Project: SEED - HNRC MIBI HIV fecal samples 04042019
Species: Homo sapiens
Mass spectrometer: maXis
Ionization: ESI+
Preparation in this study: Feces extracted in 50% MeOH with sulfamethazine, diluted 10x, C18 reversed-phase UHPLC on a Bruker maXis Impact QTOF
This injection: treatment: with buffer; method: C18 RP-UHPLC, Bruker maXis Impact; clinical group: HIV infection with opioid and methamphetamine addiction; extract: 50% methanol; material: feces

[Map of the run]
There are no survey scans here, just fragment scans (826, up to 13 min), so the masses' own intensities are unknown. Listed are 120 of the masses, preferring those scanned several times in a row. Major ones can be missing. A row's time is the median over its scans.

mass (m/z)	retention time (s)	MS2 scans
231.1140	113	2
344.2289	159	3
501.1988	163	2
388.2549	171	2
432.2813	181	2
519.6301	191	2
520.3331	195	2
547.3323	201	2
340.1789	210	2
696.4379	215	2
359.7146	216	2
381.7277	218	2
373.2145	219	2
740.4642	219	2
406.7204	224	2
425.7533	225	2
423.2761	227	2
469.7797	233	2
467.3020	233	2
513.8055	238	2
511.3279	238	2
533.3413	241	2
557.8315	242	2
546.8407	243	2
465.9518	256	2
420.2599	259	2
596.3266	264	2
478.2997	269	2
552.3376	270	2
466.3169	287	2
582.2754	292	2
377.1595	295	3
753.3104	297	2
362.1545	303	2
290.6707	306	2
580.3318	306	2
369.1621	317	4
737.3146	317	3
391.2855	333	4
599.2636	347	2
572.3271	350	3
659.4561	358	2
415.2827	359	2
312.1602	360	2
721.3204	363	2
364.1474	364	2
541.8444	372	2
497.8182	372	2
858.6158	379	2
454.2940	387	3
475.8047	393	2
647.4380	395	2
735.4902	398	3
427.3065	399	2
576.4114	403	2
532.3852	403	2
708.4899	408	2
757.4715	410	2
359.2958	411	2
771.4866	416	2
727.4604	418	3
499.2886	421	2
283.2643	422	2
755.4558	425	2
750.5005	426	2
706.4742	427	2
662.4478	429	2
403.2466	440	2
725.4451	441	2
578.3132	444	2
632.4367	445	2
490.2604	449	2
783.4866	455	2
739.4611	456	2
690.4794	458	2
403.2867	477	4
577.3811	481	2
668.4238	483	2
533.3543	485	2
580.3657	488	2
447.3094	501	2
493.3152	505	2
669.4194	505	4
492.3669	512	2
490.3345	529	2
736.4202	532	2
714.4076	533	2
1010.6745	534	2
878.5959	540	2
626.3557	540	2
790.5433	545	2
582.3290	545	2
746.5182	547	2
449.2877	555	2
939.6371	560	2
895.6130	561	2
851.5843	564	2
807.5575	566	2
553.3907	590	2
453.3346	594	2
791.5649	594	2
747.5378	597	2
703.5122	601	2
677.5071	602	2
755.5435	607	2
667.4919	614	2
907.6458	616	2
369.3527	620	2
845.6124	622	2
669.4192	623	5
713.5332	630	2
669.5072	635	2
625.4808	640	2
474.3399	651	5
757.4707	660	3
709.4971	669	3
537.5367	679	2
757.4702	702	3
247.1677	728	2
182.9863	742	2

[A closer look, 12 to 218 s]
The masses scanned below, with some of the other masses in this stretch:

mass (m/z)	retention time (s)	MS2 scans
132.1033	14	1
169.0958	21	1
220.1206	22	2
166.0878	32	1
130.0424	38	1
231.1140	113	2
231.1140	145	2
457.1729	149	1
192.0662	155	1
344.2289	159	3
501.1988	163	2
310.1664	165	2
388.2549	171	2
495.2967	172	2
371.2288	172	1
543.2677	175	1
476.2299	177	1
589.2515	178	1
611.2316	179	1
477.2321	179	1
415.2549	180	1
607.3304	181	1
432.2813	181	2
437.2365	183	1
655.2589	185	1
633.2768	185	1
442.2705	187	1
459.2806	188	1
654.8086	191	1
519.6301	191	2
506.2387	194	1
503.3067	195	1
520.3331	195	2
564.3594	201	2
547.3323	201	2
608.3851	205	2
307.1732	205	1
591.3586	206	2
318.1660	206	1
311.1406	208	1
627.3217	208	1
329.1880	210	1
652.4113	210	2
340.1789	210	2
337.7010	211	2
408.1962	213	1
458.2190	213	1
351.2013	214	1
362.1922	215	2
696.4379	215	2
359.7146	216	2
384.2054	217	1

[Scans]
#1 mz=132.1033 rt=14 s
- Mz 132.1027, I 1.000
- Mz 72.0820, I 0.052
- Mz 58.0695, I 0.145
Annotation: Likely formula C6H13NO2 ([M+H]+, ion C6H14NO2+).

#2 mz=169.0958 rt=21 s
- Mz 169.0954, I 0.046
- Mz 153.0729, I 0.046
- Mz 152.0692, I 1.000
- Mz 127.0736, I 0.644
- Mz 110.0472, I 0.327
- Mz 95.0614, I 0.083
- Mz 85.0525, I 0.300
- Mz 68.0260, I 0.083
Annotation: Tentatively 2-(4,6-diamino-1,3,5-triazin-2-yl)guanidine, NC(N)=Nc1nc(N)nc(N)n1 (C4H8N8, [M+H]+).
Possible structures for C4H8N8 [M+H]+ (probability):
- 2-(4,6-diamino-1,3,5-triazin-2-yl)guanidine, NC(N)=Nc1nc(N)nc(N)n1 (0.67)
- other (0.33)

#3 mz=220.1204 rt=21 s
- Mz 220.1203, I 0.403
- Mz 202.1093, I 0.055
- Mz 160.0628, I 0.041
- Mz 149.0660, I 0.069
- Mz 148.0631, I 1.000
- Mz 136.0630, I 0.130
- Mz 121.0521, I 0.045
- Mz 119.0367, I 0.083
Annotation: Tentatively Zeatin, CC(=CCNc1nc[nH]c2ncnc1-2)CO (C10H13N5O, [M+H]+). Class: Imidazopyrimidines.
Possible structures for C10H13N5O [M+H]+ (probability):
- Zeatin, CC(=CCNc1nc[nH]c2ncnc1-2)CO (0.58)
- 3-ethyl-1-(7H-purin-6-yl)azetidin-3-ol, CCC1(O)CN(c2ncnc3nc[nH]c23)C1 (0.09)
- other (0.33)
Peak formulas, by exact mass:
- 119.0367 C5H3N4+
- 121.0521 C5H5N4+ (C5H9NO lost)
- 136.0630 C5H6N5+ (C5H8O lost)
- 148.0631 C6H6N5+ (C4H8O lost)
- 160.0628 C7H6N5+ (C3H8O lost)
- 202.1093 C10H12N5+ (H2O lost)
- 220.1203 C10H14N5O+ precursor

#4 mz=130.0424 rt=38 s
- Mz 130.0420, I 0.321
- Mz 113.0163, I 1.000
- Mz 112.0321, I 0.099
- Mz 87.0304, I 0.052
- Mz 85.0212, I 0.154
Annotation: Likely 5-Fluorocytosine, Nc1[nH]c(=O)ncc1F (C4H4FN3O, [M+H]+). Class: Diazines.
Possible structures for C4H4FN3O [M+H]+ (probability):
- 5-Fluorocytosine, Nc1[nH]c(=O)ncc1F (0.73)
- other (0.27)
Peak formulas, by exact mass:
- 85.0212 C3H2FN2+ (CH3NO lost)
- 112.0321 C4H3FN3+ (H2O lost)
- 113.0163 C4H2FN2O+ (NH3 lost)
- 130.0420 C4H5FN3O+ precursor

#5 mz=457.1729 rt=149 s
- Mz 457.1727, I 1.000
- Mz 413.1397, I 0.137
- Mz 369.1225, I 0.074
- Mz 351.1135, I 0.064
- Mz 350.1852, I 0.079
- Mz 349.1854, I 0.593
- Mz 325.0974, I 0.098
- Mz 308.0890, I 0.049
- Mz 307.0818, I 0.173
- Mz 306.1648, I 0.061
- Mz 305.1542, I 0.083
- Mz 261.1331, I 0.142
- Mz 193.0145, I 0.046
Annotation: Likely O=S(=O)(O)CCOCCOCCOCCOCCOCCOCCOCCO (C16H34O11S, [M+Na]+). Class: Organic sulfonic acids and derivatives.
Possible structures for C16H34O11S [M+Na]+ (probability):
- O=S(=O)(O)CCOCCOCCOCCOCCOCCOCCOCCO (0.76)
- other (0.24)
Peak formulas, by exact mass:
- 261.1331 C10H22NaO6+
- 325.0974 C10H22NaO8S+
- 349.1854 C14H30NaO8+
- 457.1727 C16H34NaO11S+ precursor

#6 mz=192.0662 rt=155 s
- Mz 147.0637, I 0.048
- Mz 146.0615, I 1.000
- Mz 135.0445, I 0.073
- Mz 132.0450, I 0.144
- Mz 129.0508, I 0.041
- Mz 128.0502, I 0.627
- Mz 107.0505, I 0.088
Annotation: Likely (2-oxo-2,3-dihydro-1H-indol-3-yl)acetic acid, O=C(O)CC1C(O)=Nc2ccccc21 (C10H9NO3, [M+H]+). Class: Indoles and derivatives.
Possible structures for C10H9NO3 [M+H]+ (probability):
- (2-oxo-2,3-dihydro-1H-indol-3-yl)acetic acid, O=C(O)CC1C(O)=Nc2ccccc21 (0.88)
- other (0.12)
Peak formulas, by exact mass:
- 107.0505 C7H7O+ (C3H3NO2 lost)
- 128.0502 C9H6N+ (CH2O2 + H2O lost)
- 132.0450 C8H6NO+ from *C1C(O)=Nc2ccccc21
- 135.0445 C8H7O2+ (C2H3NO lost)
- 146.0615 C9H8NO+ (CH2O2 lost)

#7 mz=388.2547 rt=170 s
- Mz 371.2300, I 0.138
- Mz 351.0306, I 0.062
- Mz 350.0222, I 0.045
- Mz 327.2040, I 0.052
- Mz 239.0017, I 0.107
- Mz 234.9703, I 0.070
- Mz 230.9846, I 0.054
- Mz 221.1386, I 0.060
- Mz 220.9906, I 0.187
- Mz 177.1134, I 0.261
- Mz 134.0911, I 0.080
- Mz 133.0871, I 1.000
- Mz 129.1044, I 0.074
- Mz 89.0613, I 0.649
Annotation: Likely Octaethylene glycol, OCCOCCOCCOCCOCCOCCOCCOCCO (C16H34O9, [M+NH4]+). Class: Organooxygen compounds.
Possible structures for C16H34O9 [M+NH4]+ (probability):
- Octaethylene glycol, OCCOCCOCCOCCOCCOCCOCCOCCO (0.85)
- other (0.15)
Peak formulas, by exact mass:
- 89.0613 C4H9O2+ from *CCOCCO
- 133.0871 C6H13O3+ from *CCOCCOCCO
- 177.1134 C8H17O4+ from *CCOCCOCCOCCO
- 327.2040 C14H31O8+ from *OCCOCCOCCOCCOCCOCCOCCO
- 371.2300 C16H35O9+ (NH3 lost)

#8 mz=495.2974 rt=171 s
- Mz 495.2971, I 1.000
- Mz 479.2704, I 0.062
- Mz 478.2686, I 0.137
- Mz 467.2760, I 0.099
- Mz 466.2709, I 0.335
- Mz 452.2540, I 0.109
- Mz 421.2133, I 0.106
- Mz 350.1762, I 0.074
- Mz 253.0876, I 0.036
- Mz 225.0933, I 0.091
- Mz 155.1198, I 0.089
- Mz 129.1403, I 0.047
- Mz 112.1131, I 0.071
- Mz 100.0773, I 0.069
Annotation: Likely formula C28H38N4O4 ([M+H]+, ion C28H39N4O4+). Class: Macrolactams.
Possible structures for C28H38N4O4 [M+H]+ (probability):
- O=C1CC2NCCCNCCCCN(CCCN1)C(=O)CCc1ccc(O)c(c1)Oc1ccc2cc1 (in silico) (0.17)
- other (0.83)
Peak formulas, by exact mass:
- 100.0773 C5H10NO+
- 112.1131 C7H14N+
- 129.1403 C7H17N2+
- 155.1198 C8H15N2O+
- 225.0933 C15H13O2+
- 253.0876 C16H13O3+
- 350.1762 C22H24NO3+
- 421.2133 C25H29N2O4+ (C3H10N2 lost)
- 466.2709 C27H36N3O4+ (CH3N lost)
- 495.2971 C28H39N4O4+ precursor

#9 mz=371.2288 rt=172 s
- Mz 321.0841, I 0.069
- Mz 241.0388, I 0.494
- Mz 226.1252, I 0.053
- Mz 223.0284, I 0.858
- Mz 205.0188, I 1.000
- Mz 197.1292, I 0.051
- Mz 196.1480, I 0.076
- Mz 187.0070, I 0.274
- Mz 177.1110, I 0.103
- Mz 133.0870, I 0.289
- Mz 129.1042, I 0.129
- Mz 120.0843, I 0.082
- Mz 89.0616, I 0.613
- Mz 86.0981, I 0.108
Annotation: Appears at about the same time as scan 7, and the two masses fit one molecule, C16H34O9, as [M+NH4]+ there and [M+H]+ here. Without that clue: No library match. No confident formula. Low-mass fragments fit 129.1042 C6H13N2O+, 89.0616 C4H9O2+, 86.0981 C5H12N+.

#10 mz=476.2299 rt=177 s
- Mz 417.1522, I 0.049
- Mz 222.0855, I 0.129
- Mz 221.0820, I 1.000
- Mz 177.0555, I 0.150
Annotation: Ion formula probably C25H34NO8+.
Peak formulas, by exact mass:
- 177.0555 C10H9O3+
- 221.0820 C12H13O4+

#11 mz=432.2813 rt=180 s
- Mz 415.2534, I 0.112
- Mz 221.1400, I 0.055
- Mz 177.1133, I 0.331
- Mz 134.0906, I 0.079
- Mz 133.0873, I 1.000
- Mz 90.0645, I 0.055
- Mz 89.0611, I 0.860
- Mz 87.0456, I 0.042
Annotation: Likely Nonaethylene glycol, OCCOCCOCCOCCOCCOCCOCCOCCOCCO (C18H38O10, [M+NH4]+). Class: Organooxygen compounds.
Possible structures for C18H38O10 [M+NH4]+ (probability):
- Nonaethylene glycol, OCCOCCOCCOCCOCCOCCOCCOCCOCCO (0.87)
- other (0.13)
Peak formulas, by exact mass:
- 87.0456 C4H7O2+
- 89.0611 C4H9O2+ from *CCOCCO
- 133.0873 C6H13O3+ from *CCOCCOCCO
- 177.1133 C8H17O4+ from *CCOCCOCCOCCO
- 221.1400 C10H21O5+ from *CCOCCOCCOCCOCCO

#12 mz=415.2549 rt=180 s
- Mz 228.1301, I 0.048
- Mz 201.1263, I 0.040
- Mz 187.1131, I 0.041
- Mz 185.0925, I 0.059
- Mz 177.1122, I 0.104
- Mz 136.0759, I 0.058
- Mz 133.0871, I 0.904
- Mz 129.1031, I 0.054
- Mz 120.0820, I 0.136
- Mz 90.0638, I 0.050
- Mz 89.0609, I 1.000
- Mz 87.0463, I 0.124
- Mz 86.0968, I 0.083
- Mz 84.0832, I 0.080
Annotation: Appears at about the same time as scan 11, and together they fit one molecule, C18H38O10, as [M+NH4]+ there and [M+H]+ here. Going by this scan only: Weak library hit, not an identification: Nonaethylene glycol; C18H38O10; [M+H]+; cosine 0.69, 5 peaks. No confident formula. Low-mass fragments fit 120.0820 C8H10N+, 89.0609 C4H9O2+, 86.0968 C5H12N+.

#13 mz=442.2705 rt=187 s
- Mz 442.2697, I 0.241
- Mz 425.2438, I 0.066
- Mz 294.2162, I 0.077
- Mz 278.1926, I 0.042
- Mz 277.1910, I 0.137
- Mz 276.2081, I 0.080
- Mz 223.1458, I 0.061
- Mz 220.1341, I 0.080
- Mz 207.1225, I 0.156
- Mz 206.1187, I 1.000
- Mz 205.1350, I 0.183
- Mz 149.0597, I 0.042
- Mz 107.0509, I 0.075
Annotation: Likely formula C25H35N3O4 ([M+H]+, ion C25H36N3O4+). Class: Phenols.
Possible structures for C25H35N3O4 [M+H]+ (probability):
- NCCCCN(CCCNC(=O)CCc1ccc(O)cc1)C(=O)CCc1ccc(O)cc1 (in silico) (0.11)
- O=C(CCc1ccc(O)cc1)NCCCCNCCCNC(=O)CCc1ccc(O)cc1 (in silico) (0.05)
- other (0.84)
Peak formulas, by exact mass:
- 107.0509 C7H7O+
- 205.1350 C12H17N2O+
- 206.1187 C12H16NO2+
- 220.1341 C13H18NO2+
- 223.1458 C12H19N2O2+
- 276.2081 C16H26N3O+
- 425.2438 C25H33N2O4+ (NH3 lost)
- 442.2697 C25H36N3O4+ precursor

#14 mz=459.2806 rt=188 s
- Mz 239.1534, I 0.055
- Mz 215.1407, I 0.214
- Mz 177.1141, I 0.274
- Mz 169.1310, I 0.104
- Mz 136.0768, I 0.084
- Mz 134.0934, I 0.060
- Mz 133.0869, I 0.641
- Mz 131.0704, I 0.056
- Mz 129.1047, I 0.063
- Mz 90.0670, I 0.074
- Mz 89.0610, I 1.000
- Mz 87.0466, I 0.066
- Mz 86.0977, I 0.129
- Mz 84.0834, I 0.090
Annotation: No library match. No confident formula. Low-mass fragments fit 89.0610 C4H9O2+, 86.0977 C5H12N+.

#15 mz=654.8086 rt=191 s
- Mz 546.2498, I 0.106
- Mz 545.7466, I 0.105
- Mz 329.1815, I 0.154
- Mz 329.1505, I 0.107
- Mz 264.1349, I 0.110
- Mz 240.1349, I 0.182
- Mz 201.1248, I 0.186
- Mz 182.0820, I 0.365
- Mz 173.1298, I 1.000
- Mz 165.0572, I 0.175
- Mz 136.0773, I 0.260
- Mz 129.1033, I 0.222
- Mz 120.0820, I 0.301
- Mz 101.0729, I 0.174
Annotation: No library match. No confident formula. Low-mass fragments fit 120.0820 C8H10N+, 101.0729 C4H9N2O+.

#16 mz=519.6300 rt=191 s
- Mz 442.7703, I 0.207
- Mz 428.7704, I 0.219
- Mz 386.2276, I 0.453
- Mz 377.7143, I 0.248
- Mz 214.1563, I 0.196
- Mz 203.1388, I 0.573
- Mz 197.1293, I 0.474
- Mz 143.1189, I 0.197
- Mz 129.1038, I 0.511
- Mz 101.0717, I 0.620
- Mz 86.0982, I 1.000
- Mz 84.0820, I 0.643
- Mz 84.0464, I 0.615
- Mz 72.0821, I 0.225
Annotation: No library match. No confident formula. Low-mass fragments fit 129.1038 C6H13N2O+, 101.0717 C4H9N2O+, 86.0982 C5H12N+, 84.0820 C5H10N+, 72.0821 C4H10N+.

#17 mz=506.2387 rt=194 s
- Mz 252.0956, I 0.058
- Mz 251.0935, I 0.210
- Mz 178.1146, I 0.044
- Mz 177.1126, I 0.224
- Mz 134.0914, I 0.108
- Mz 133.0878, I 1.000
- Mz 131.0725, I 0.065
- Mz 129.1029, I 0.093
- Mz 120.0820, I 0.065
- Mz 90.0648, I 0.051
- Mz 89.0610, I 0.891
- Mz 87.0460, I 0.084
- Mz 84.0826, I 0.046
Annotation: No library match. No confident formula. Low-mass fragments fit 133.0878 C6H13O3+, 120.0820 C8H10N+, 89.0610 C4H9O2+.

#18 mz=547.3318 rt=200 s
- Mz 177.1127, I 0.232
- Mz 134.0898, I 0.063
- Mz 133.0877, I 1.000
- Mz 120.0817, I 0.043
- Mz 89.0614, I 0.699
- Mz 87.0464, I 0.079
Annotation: Likely dodecaethylene glycol, OCCOCCOCCOCCOCCOCCOCCOCCOCCOCCOCCOCCO (C24H50O13, [M+H]+). Class: Organooxygen compounds.
Possible structures for C24H50O13 [M+H]+ (probability):
- dodecaethylene glycol, OCCOCCOCCOCCOCCOCCOCCOCCOCCOCCOCCOCCO (0.82)
- other (0.18)
Peak formulas, by exact mass:
- 89.0614 C4H9O2+ from *CCOCCO
- 133.0877 C6H13O3+ from *CCOCCOCCO
- 177.1127 C8H17O4+ from *CCOCCOCCOCCO

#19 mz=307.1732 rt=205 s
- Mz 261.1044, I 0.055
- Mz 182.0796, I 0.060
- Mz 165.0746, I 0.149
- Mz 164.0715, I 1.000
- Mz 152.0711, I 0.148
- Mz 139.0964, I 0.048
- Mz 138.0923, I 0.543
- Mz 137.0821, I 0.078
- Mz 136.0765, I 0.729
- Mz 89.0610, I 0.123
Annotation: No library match. No confident formula. Low-mass fragments fit 89.0610 C4H9O2+.

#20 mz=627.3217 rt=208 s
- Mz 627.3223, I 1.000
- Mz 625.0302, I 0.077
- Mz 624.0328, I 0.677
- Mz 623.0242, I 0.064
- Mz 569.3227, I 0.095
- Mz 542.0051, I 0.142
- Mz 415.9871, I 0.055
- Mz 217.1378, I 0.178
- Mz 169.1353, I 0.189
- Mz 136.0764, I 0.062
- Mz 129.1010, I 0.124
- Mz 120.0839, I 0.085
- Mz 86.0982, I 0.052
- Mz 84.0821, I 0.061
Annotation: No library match. No confident formula. Low-mass fragments fit 86.0982 C5H12N+, 84.0821 C5H10N+.

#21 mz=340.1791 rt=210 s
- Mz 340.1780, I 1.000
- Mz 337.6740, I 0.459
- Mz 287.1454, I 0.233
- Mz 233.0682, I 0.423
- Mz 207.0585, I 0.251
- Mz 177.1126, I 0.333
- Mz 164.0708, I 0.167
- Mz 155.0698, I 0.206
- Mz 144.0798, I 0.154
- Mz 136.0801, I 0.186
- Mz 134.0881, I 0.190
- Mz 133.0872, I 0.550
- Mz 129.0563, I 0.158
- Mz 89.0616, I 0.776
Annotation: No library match. No confident formula. Low-mass fragments fit 129.0563 C6H9O3+, 89.0616 C4H9O2+.

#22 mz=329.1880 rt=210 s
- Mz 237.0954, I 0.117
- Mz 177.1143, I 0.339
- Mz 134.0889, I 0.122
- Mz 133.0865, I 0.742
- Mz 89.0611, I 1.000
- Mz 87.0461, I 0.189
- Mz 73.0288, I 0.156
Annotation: Likely formula C19H24N2O3 ([M+H]+, ion C19H25N2O3+). A better scan would help confirm this.
Peak formulas, by exact mass:
- 73.0288 C3H5O2+

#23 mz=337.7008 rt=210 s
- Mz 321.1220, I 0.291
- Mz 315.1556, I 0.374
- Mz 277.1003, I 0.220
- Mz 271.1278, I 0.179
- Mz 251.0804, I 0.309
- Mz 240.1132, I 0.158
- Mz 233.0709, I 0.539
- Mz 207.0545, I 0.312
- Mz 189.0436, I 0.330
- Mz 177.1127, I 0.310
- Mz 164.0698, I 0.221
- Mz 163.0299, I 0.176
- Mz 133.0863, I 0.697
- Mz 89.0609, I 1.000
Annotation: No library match. No confident formula. Low-mass fragments fit 89.0609 C4H9O2+.

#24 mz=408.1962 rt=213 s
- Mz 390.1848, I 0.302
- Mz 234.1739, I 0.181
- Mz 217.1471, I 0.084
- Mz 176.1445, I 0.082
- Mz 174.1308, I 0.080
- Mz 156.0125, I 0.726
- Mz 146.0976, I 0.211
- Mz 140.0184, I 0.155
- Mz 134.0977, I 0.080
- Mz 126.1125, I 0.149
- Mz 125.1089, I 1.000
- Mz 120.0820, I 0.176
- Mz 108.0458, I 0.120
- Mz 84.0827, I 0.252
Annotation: Tentatively CC(C)(O)CN(CC(O)C(N)Cc1ccccc1)S(=O)(=O)c1ccc(N)cc1 (C20H29N3O4S, [M+H]+). Class: Benzene and substituted derivatives.
Possible structures for C20H29N3O4S [M+H]+ (probability):
- CC(C)(O)CN(CC(O)C(N)Cc1ccccc1)S(=O)(=O)c1ccc(N)cc1 (0.63)
- other (0.37)
Peak formulas, by exact mass:
- 108.0458 C6H6NO+
- 120.0820 C8H10N+
- 125.1089 C7H13N2+
- 134.0977 C9H12N+
- 140.0184 C6H6NOS+
- 146.0976 C10H12N+
- 156.0125 C6H6NO2S+
- 176.1445 C12H18N+
- 234.1739 C14H22N2O+•
- 390.1848 C20H28N3O3S+ (H2O lost)

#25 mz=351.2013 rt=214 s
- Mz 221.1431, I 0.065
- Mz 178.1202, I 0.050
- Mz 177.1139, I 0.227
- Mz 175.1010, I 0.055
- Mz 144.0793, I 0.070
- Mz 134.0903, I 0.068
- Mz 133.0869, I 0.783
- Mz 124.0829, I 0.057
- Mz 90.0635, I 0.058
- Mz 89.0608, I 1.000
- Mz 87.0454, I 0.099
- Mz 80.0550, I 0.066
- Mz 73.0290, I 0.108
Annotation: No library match. Candidate ion formulas, none certain: C16H31O8+, score 0.58. The first would be C16H30O8 as [M+H]+. Assuming C16H31O8+: fragment formulas: 177.1139 C8H17O4+, 133.0869 C6H13O3+, 89.0608 C4H9O2+, 87.0454 C4H7O2+, 73.0290 C3H5O2+.

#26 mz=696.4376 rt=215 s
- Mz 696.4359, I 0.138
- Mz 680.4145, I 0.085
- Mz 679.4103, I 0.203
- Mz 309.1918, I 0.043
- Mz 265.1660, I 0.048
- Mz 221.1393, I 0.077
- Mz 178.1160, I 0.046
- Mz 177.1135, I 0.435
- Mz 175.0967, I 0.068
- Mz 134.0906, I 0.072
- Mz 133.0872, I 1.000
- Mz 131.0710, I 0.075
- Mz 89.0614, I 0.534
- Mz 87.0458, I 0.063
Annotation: Likely HO-PEG15-OH, OCCOCCOCCOCCOCCOCCOCCOCCOCCOCCOCCOCCOCCOCCOCCO (C30H62O16, [M+NH4]+). Class: Organooxygen compounds.
Possible structures for C30H62O16 [M+NH4]+ (probability):
- HO-PEG15-OH, OCCOCCOCCOCCOCCOCCOCCOCCOCCOCCOCCOCCOCCOCCOCCO (0.76)
- other (0.24)
Peak formulas, by exact mass:
- 87.0458 C4H7O2+
- 89.0614 C4H9O2+ from *CCOCCO
- 131.0710 C6H11O3+
- 133.0872 C6H13O3+ from *CCOCCOCCO
- 175.0967 C8H15O4+
- 177.1135 C8H17O4+ from *CCOCCOCCOCCO
- 221.1393 C10H21O5+ from *CCOCCOCCOCCOCCO
- 265.1660 C12H25O6+ from *CCOCCOCCOCCOCCOCCO
- 309.1918 C14H29O7+ from *CCOCCOCCOCCOCCOCCOCCO
- 696.4359 C30H66NO16+ precursor

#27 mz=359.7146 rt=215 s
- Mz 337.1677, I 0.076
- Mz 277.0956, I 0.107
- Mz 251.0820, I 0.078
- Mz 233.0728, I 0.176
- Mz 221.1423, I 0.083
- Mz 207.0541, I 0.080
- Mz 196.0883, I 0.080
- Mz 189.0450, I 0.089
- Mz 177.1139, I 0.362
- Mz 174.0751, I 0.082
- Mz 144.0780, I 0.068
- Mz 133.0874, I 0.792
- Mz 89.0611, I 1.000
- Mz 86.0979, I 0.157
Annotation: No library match. No confident formula. Low-mass fragments fit 89.0611 C4H9O2+, 86.0979 C5H12N+.

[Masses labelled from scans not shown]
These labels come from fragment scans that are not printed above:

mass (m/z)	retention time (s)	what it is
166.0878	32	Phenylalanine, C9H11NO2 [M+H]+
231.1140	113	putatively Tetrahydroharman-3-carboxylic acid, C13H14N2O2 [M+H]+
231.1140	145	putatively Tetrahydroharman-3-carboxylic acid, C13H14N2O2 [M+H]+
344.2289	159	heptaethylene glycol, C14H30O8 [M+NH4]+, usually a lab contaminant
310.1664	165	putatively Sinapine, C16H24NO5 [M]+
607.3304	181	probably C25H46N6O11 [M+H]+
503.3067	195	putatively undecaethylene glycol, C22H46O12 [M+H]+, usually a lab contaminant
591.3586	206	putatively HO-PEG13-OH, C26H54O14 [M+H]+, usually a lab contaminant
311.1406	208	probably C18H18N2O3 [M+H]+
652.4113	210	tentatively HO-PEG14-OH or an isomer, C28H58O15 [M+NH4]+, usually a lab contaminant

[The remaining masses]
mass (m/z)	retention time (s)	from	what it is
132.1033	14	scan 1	probably C6H13NO2 [M+H]+
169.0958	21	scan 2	tentatively 2-(4,6-diamino-1,3,5-triazin-2-yl)guanidine, C4H8N8 [M+H]+
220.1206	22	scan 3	tentatively Zeatin, C10H13N5O [M+H]+
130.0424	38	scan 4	likely 5-Fluorocytosine, C4H4FN3O [M+H]+
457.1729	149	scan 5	likely O=S(=O)(O)CCOCCOCCOCCOCCOCCOCCOCCO, C16H34O11S [M+Na]+, usually a lab contaminant
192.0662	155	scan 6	likely (2-oxo-2,3-dihydro-1H-indol-3-yl)acetic acid, C10H9NO3 [M+H]+
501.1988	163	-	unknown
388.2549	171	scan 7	likely Octaethylene glycol, C16H34O9 [M+NH4]+, usually a lab contaminant
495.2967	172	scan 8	probably C28H38N4O4 [M+H]+
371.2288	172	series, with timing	probably [M+H]+ of the molecule that gives 388.2549 (likely Octaethylene glycol), usually a lab contaminant
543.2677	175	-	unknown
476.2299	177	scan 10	tentatively C25H34NO8+
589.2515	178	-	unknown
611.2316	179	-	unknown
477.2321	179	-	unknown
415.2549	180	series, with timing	probably [M+H]+ of the molecule that gives 432.2813 (likely Nonaethylene glycol), usually a lab contaminant
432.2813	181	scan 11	likely Nonaethylene glycol, C18H38O10 [M+NH4]+, usually a lab contaminant
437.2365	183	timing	probably [M+Na]+ of the molecule that gives 432.2813 (likely Nonaethylene glycol), usually a lab contaminant
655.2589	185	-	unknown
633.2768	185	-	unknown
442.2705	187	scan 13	probably C25H35N3O4 [M+H]+
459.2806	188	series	likely a PEG-type polymer or detergent, in a series with steps of C2H4O
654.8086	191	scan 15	unknown
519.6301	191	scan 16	unknown
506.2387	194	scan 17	unknown
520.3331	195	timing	probably [M+NH4]+ of the molecule that gives 503.3067 (putatively undecaethylene glycol), usually a lab contaminant
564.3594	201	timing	probably [M+NH4]+ of the molecule that gives 547.3323 (likely dodecaethylene glycol), usually a lab contaminant
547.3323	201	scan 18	likely dodecaethylene glycol, C24H50O13 [M+H]+, usually a lab contaminant
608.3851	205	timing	probably [M+NH4]+ of the molecule that gives 591.3586 (putatively HO-PEG13-OH), usually a lab contaminant
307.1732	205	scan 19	unknown
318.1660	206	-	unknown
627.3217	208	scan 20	unknown
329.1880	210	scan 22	probably C19H24N2O3 [M+H]+
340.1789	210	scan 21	unknown
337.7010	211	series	likely a PEG-type polymer or detergent, in a series with steps of C2H4O
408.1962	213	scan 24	tentatively CC(C)(O)CN(CC(O)C(N)Cc1ccccc1)S(=O)(=O)c1ccc(N)cc1, C20H29N3O4S [M+H]+
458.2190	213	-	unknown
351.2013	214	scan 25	unknown
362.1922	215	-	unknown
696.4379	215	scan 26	likely HO-PEG15-OH, C30H62O16 [M+NH4]+, usually a lab contaminant
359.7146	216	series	likely a PEG-type polymer or detergent, in a series with steps of C2H4O
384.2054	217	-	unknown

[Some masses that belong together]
- At 171 s, 2 masses probably come from one molecule, likely Octaethylene glycol (C16H34O9), usually a lab contaminant: 388.2549 [M+NH4]+ and 371.2288 [M+H]+.
- At 181 s, 3 masses probably come from one molecule, likely Nonaethylene glycol (C18H38O10), usually a lab contaminant: 432.2813 [M+NH4]+, 415.2549 [M+H]+ and 437.2365 [M+Na]+.
- At 195 s, 2 masses probably come from one molecule, putatively undecaethylene glycol (C22H46O12), usually a lab contaminant: 503.3067 [M+H]+ and 520.3331 [M+NH4]+.
- At 201 s, 2 masses probably come from one molecule, likely dodecaethylene glycol (C24H50O13), usually a lab contaminant: 547.3323 [M+H]+ and 564.3594 [M+NH4]+.
- At 206 s, 2 masses probably come from one molecule, putatively HO-PEG13-OH (C26H54O14), usually a lab contaminant: 591.3586 [M+H]+ and 608.3851 [M+NH4]+.